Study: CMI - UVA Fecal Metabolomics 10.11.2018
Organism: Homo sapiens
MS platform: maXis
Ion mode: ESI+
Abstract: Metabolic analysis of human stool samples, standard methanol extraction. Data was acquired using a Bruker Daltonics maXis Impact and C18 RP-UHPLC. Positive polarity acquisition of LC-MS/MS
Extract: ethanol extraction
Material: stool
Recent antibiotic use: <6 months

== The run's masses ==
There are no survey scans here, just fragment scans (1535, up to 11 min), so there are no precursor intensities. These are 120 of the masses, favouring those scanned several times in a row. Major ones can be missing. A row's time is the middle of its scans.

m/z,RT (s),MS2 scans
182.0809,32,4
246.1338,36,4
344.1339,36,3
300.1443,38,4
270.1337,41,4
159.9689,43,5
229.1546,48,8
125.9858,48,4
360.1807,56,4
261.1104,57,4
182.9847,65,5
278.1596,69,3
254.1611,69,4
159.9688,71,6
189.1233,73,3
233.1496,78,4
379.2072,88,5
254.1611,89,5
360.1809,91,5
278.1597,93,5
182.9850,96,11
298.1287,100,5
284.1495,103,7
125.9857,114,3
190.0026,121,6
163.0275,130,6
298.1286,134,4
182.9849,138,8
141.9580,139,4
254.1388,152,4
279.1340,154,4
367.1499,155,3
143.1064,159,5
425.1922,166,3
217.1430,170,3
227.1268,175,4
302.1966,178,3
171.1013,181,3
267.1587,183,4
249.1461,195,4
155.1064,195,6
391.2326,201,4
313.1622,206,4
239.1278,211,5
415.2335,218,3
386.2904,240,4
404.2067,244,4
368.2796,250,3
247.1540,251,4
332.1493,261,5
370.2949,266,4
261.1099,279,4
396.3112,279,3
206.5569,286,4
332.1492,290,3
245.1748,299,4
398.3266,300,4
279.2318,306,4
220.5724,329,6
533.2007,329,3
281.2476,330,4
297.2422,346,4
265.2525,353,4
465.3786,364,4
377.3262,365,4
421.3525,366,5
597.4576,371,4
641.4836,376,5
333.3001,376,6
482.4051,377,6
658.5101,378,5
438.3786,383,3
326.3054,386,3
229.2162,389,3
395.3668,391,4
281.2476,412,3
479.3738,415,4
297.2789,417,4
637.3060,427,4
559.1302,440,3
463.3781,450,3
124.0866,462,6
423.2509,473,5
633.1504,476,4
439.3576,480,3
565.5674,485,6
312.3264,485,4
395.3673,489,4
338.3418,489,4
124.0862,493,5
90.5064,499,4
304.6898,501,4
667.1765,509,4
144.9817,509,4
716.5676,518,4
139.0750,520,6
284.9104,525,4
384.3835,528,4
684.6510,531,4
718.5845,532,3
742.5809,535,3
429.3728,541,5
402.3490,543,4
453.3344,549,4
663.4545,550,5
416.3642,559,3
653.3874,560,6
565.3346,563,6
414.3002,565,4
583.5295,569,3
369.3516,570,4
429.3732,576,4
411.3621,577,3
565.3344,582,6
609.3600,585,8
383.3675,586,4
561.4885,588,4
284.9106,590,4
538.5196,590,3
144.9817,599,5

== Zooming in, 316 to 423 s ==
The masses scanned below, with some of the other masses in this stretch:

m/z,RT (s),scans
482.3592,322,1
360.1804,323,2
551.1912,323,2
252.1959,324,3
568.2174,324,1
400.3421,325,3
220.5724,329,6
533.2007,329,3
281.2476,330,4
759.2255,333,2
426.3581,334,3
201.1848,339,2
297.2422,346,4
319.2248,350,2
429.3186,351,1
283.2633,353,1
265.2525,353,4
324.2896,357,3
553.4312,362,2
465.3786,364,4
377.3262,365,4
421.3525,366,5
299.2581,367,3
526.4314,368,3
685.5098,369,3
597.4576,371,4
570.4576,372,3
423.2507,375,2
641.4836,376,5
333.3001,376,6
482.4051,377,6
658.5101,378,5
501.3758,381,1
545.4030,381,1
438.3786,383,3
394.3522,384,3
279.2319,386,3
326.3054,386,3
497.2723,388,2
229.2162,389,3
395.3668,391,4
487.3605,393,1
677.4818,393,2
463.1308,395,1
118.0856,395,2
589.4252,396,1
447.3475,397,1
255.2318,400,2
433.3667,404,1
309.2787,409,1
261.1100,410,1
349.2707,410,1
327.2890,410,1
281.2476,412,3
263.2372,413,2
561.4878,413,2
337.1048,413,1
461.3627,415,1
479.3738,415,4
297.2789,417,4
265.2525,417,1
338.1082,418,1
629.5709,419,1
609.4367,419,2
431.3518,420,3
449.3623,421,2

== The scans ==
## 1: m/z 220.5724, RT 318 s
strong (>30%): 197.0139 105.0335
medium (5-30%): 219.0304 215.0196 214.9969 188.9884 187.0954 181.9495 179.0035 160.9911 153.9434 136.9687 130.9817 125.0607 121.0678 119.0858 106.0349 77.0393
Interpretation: No formula scored well. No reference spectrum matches.

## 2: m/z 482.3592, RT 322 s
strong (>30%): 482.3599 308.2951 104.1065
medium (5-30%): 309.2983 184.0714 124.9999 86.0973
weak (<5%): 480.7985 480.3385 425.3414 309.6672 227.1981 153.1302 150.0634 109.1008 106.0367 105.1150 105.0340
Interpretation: Ion formula probably C24H53NO6P+. This scan alone may not settle the call.

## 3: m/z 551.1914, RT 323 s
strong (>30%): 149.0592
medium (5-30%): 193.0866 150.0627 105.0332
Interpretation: The ion is C30H31O10+. Estimated probability 0.99. Likely class: Benzene and substituted derivatives.
Assigned peaks:
  105.0332 = C7H5O+
  149.0592 = C9H9O2+

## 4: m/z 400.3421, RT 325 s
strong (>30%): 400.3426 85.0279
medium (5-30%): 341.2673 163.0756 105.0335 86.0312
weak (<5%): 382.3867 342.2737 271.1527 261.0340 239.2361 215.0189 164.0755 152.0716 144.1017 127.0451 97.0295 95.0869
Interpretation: Level 3: CAR 16:0 | C23H45NO4 | [M+H]+. Branching and the place of the chain on the backbone are not determined.
Assigned peaks:
  85.0279 = C4H5O2+
  105.0335 = C7H5O+
  144.1017 = C7H14NO2+
  163.0756 = C10H11O2+
  239.2361 = C16H31O+
  341.2673 = C20H37O4+
  400.3426 = C23H46NO4+ (precursor)

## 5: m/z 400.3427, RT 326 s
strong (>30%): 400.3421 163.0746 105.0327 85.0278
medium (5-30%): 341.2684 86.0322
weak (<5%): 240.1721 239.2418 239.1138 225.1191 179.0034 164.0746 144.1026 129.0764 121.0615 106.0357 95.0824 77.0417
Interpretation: acylcarnitine; CAR 16:0; C23H45NO4; [M+H]+.
Assigned peaks:
  85.0278 = C4H5O2+
  105.0327 = C7H5O+
  163.0746 = C10H11O2+
  341.2684 = C20H37O4+
  400.3421 = C23H46NO4+ (precursor)

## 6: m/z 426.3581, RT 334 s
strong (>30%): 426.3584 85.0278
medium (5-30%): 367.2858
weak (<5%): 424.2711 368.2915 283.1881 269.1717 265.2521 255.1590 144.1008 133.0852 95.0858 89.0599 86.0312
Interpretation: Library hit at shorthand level: CAR 18:1 | C25H47NO4 | [M+H]+. Double-bond position and branching are not determined. Compound class: acylcarnitine.
Assigned peaks:
  85.0278 = C4H5O2+
  95.0858 = C7H11+
  144.1008 = C7H14NO2+
  255.1590 = C14H23O4+
  265.2521 = C18H33O+
  426.3584 = C25H48NO4+ (precursor)

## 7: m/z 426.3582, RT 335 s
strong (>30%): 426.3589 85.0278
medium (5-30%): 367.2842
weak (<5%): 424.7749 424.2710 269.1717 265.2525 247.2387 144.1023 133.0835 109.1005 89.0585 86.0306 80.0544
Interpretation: Lipid CAR 18:1 (C25H47NO4, [M+H]+), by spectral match. (acylcarnitine).
Assigned peaks:
  85.0278 = C4H5O2+
  109.1005 = C8H13+
  144.1023 = C7H14NO2+
  265.2525 = C18H33O+
  367.2842 = C22H39O4+
  426.3589 = C25H48NO4+ (precursor)

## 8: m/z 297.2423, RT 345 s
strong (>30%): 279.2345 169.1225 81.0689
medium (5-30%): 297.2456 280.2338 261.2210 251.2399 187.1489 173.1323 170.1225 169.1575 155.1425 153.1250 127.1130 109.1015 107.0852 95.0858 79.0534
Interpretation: The ion is C18H33O3+. Estimated probability 1.00.
Assigned peaks:
  79.0534 = C6H7+
  81.0689 = C6H9+
  95.0858 = C7H11+
  107.0852 = C8H11+
  109.1015 = C8H13+
  155.1425 = C10H19O+
  169.1225 = C10H17O2+
  169.1575 = C11H21O+
  261.2210 = C18H29O+

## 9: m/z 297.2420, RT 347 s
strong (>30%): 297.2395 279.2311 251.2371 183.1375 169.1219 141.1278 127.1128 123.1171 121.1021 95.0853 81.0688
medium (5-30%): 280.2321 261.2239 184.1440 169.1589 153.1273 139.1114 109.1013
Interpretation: The ion is C18H33O3+. Estimated probability 1.00.
Assigned peaks:
  81.0688 = C6H9+
  95.0853 = C7H11+
  109.1013 = C8H13+
  123.1171 = C9H15+
  139.1114 = C9H15O+
  141.1278 = C9H17O+
  153.1273 = C10H17O+
  169.1219 = C10H17O2+
  169.1589 = C11H21O+
  183.1375 = C11H19O2+
  251.2371 = C17H31O+
  279.2311 = C18H31O2+
  297.2395 = C18H33O3+ (precursor)

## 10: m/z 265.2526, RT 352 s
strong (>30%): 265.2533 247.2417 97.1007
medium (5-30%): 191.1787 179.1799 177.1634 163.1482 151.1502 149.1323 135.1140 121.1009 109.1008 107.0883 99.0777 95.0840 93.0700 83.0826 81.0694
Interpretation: The ion is C18H33O+. Estimated probability 1.00.
Assigned peaks:
  81.0694 = C6H9+
  93.0700 = C7H9+
  97.1007 = C7H13+
  109.1008 = C8H13+
  121.1009 = C9H13+
  149.1323 = C11H17+
  163.1482 = C12H19+
  177.1634 = C13H21+
  179.1799 = C13H23+
  191.1787 = C14H23+
  247.2417 = C18H31+
  265.2533 = C18H33O+ (precursor)

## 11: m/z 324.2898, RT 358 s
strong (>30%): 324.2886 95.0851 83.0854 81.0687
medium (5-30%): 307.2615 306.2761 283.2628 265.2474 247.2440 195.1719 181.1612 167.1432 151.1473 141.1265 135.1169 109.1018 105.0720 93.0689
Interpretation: The ion is C20H38NO2+. Estimated probability 1.00.
Assigned peaks:
  81.0687 = C6H9+
  83.0854 = C6H11+
  93.0689 = C7H9+
  95.0851 = C7H11+
  109.1018 = C8H13+
  135.1169 = C10H15+
  141.1265 = C9H17O+
  151.1473 = C11H19+
  167.1432 = C11H19O+
  283.2628 = C18H35O2+
  307.2615 = C20H35O2+
  324.2886 = C20H38NO2+ (precursor)

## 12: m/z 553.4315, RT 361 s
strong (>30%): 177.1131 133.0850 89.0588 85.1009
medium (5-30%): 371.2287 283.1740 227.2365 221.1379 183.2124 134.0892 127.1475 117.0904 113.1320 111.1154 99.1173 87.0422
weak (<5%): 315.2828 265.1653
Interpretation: Likely formula C29H60O9 ([M+H]+, ion C29H61O9+). Estimated probability 0.95. Likely class: Organooxygen compounds.
Chance of each structure for C29H60O9 [M+H]+:
  CCCCCCCCCCCCCOCCOCCOCCOCCOCCOCCOCCOCCO, p=36%
  CC(C)CCCCCCCCCCOCCOCCOCCOCCOCCOCCOCCOCCO, p=5%
  something else, p=59%
Assigned peaks:
  85.1009 = C6H13+
  89.0588 = C4H9O2+
  99.1173 = C7H15+
  113.1320 = C8H17+
  117.0904 = C6H13O2+
  127.1475 = C9H19+
  133.0850 = C6H13O3+
  221.1379 = C10H21O5+
  227.2365 = C15H31O+
  283.1740 = C12H27O7+

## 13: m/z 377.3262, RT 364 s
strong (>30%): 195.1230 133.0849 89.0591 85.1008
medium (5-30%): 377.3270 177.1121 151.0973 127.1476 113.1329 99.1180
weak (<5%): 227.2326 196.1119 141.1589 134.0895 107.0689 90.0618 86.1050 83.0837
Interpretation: Likely formula C21H44O5 ([M+H]+, ion C21H45O5+). Estimated probability 0.98. Likely class: Organooxygen compounds.
Chance of each structure for C21H44O5 [M+H]+:
  2-[2-[2-(2-tridecoxyethoxy)ethoxy]ethoxy]ethanol, CCCCCCCCCCCCCOCCOCCOCCOCCO, p=43%
  2-[2-[2-[2-(11-methyldodecoxy)ethoxy]ethoxy]ethoxy]ethanol, CC(C)CCCCCCCCCCOCCOCCOCCOCCO, p=5%
  something else, p=52%
Assigned peaks:
  85.1008 = C6H13+
  113.1329 = C8H17+
  127.1476 = C9H19+
  195.1230 = C8H19O5+
  377.3270 = C21H45O5+ (precursor)

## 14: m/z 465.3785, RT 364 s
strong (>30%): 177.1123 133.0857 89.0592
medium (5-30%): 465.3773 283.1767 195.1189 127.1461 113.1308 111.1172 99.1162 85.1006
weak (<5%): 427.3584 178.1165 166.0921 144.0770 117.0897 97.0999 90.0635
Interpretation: Likely formula C25H52O7 ([M+H]+, ion C25H53O7+). Estimated probability 0.98. Likely class: Organooxygen compounds.
Assigned peaks:
  85.1006 = C6H13+
  97.0999 = C7H13+
  99.1162 = C7H15+
  111.1172 = C8H15+
  117.0897 = C6H13O2+
  465.3773 = C25H53O7+ (precursor)

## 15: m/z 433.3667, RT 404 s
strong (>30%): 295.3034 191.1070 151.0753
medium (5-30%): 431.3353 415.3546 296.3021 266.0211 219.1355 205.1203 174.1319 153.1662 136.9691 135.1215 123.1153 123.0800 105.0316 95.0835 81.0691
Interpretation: Ion formula probably C28H49O3+. Estimated probability 0.62. Likely class: Prenol lipids.
Assigned peaks:
  81.0691 = C6H9+
  123.0800 = C8H11O+
  151.0753 = C9H11O2+
  191.1070 = C12H15O2+
  415.3546 = C28H47O2+

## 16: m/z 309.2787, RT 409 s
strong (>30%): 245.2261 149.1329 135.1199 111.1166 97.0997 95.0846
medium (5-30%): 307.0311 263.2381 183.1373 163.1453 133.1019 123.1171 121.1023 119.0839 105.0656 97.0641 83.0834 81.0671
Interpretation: The ion is C20H37O2+.

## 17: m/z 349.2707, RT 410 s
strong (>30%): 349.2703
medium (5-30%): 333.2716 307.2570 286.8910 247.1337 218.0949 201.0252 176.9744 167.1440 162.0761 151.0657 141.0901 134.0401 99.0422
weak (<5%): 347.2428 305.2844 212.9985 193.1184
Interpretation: The ion is C20H38NaO3+. This ion alone may not settle the call.

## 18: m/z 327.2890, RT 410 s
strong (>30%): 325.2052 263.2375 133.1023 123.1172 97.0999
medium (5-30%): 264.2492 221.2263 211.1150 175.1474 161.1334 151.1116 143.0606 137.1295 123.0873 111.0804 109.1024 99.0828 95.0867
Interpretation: The ion is C20H39O3+. Some main peaks are unassigned, so the spectrum may be mixed.

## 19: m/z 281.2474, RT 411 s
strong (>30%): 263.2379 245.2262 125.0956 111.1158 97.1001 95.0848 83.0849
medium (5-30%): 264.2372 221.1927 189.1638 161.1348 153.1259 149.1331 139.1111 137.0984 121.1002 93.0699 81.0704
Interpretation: Likely formula C18H32O2 ([M+H]+, ion C18H33O2+). Estimated probability 0.81. Likely class: Fatty Acyls.
Assigned peaks:
  81.0704 = C6H9+
  83.0849 = C6H11+
  93.0699 = C7H9+
  95.0848 = C7H11+
  97.1001 = C7H13+
  111.1158 = C8H15+
  121.1002 = C9H13+
  125.0956 = C8H13O+
  139.1111 = C9H15O+
  149.1331 = C11H17+
  245.2262 = C18H29+

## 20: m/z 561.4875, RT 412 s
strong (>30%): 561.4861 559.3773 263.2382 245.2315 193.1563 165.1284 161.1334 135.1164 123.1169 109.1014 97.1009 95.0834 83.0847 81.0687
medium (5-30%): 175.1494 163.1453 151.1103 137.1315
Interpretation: Comes out with scan 19, and the two masses fit one molecule, C18H32O2, as [M+H]+ there and [2M+H]+ here. The ion is then C36H65O4+.

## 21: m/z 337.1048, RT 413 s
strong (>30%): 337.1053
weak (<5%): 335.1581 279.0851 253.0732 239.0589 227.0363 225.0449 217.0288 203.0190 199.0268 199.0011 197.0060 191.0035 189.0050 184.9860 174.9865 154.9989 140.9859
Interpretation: Ion formula probably C18H18NaO5+. This scan alone may not settle the call.

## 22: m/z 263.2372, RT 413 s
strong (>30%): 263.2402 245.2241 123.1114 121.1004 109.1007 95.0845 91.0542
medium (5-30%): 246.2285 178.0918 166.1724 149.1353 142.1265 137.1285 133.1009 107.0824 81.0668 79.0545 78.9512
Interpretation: Small ions: 133.1009 C10H13+, 121.1004 C9H13+, 109.1007 C8H13+, 91.0542 C7H7+, 79.0545 C6H7+. Possible markers: 91.0542 (benzyl or tropylium). No formula scored well. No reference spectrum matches.

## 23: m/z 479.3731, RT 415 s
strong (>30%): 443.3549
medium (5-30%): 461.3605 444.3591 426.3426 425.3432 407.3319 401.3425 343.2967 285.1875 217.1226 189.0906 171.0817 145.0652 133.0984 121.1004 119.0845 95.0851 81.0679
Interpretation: The ion is C29H51O5+. This scan alone may not settle the call.

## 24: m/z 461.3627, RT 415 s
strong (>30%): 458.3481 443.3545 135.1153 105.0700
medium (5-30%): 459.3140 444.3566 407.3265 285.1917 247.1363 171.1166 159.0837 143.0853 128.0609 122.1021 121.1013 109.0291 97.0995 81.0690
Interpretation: Ion formula probably C29H49O4+. Some main peaks are unassigned, so the spectrum may be mixed.

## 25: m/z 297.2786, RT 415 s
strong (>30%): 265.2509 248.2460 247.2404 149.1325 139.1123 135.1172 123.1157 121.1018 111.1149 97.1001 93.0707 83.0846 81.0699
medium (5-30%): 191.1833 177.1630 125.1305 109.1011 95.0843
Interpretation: The ion is C19H37O2+. This scan alone may not settle the call. Estimated probability 0.98.
Assigned peaks:
  81.0699 = C6H9+
  83.0846 = C6H11+
  95.0843 = C7H11+
  97.1001 = C7H13+
  109.1011 = C8H13+
  121.1018 = C9H13+
  123.1157 = C9H15+
  135.1172 = C10H15+
  139.1123 = C9H15O+
  149.1325 = C11H17+
  265.2509 = C18H33O+

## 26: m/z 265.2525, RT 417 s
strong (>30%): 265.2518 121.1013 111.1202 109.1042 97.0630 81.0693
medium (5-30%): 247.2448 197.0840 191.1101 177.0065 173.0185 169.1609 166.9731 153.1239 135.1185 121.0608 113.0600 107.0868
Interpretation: The ion is C18H33O+. Some main peaks are unassigned, so the spectrum may be mixed.

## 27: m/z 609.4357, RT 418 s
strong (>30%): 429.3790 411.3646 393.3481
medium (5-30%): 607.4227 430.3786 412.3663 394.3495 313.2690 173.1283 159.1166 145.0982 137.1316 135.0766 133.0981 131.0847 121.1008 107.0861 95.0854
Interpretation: The ion is C35H61O8+. This scan alone may not settle the call.

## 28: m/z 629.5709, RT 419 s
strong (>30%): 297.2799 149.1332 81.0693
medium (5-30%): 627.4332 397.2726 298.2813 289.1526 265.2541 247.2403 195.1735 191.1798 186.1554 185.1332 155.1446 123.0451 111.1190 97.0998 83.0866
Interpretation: The ion is C38H77O6+. This scan alone may not settle the call.

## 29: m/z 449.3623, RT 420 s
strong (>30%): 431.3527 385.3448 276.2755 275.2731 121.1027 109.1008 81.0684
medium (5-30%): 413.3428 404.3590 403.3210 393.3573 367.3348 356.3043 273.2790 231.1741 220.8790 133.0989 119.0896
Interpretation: The ion is C28H49O4+.

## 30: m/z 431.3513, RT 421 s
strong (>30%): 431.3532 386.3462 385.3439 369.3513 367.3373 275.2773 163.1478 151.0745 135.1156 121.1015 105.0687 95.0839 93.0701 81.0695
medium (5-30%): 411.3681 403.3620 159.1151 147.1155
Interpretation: The ion is C28H47O3+.

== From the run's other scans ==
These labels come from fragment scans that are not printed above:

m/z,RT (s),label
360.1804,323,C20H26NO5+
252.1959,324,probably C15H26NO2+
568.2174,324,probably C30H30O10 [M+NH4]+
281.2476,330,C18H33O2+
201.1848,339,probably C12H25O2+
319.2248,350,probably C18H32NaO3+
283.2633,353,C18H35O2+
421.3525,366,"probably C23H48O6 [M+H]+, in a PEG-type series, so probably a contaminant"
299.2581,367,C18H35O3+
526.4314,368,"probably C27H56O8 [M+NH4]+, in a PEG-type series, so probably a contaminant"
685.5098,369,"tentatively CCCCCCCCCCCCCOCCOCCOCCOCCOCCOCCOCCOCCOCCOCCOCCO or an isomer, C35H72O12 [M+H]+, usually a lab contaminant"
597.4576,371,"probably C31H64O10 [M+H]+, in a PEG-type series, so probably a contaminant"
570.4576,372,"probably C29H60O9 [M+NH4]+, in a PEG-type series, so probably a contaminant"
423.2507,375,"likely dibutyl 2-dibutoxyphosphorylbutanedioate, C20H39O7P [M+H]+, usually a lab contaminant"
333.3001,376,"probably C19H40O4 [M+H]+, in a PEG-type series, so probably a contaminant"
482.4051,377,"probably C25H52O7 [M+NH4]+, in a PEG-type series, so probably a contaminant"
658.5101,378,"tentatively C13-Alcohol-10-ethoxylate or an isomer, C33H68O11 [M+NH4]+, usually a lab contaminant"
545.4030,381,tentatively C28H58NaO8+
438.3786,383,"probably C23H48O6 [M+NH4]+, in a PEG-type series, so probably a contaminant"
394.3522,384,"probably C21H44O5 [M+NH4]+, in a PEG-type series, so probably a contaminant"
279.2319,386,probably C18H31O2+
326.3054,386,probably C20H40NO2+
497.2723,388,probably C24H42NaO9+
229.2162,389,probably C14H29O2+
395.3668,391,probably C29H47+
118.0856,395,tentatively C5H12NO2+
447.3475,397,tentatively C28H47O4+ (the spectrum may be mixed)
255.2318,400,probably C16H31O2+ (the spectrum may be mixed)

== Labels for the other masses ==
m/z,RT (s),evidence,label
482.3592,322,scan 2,tentatively C24H53NO6P+
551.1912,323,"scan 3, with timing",probably [M+H]+ of the molecule that gives 568.2174 (C30H30O10)
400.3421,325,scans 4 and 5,"CAR 16:0, C23H45NO4 [M+H]+"
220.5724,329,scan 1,unknown
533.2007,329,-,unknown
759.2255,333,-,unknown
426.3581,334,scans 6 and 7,"putatively CAR 18:1, C25H47NO4 [M+H]+"
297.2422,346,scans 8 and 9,C18H33O3+
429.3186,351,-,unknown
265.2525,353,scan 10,C18H33O+
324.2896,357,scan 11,C20H38NO2+
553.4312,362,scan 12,"probably C29H60O9 [M+H]+, in a PEG-type series, so probably a contaminant"
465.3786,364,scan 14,"probably C25H52O7 [M+H]+, in a PEG-type series, so probably a contaminant"
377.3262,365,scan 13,"probably C21H44O5 [M+H]+, in a PEG-type series, so probably a contaminant"
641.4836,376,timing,"probably [M+H]+ of the molecule that gives 658.5101 (tentatively C13-Alcohol-10-ethoxylate or an isomer), usually a lab contaminant"
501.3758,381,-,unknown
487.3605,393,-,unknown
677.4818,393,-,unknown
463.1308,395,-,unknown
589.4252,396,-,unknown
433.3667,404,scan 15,tentatively C28H49O3+
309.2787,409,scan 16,probably C20H37O2+
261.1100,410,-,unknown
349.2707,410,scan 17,probably C20H38NaO3+
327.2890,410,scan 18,probably C20H39O3+ (the spectrum may be mixed)
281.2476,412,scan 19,probably C18H32O2 [M+H]+
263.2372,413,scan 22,unknown
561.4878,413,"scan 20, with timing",probably [2M+H]+ of the molecule that gives 281.2476 (C18H32O2)
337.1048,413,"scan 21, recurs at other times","tentatively C18H18NaO5+ (perhaps background, or a peak's tail)"
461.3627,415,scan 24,tentatively C29H49O4+ (the spectrum may be mixed)
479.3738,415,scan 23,probably C29H51O5+
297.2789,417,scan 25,probably C19H37O2+
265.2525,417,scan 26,probably C18H33O+ (the spectrum may be mixed)
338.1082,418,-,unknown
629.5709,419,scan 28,probably C38H77O6+
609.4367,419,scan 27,probably C35H61O8+
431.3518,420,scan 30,probably C28H47O3+
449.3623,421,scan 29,probably C28H49O4+

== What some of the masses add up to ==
- At 324 s, 2 masses probably come from one molecule, C30H30O10: 568.2174 [M+NH4]+ and 551.1912 [M+H]+.
- At 378 s, 2 masses probably come from one molecule, tentatively C13-Alcohol-10-ethoxylate or an isomer (C33H68O11), usually a lab contaminant: 658.5101 [M+NH4]+ and 641.4836 [M+H]+.
- At 412 s, 2 masses probably come from one molecule, C18H32O2: 281.2476 [M+H]+ and 561.4878 [2M+H]+.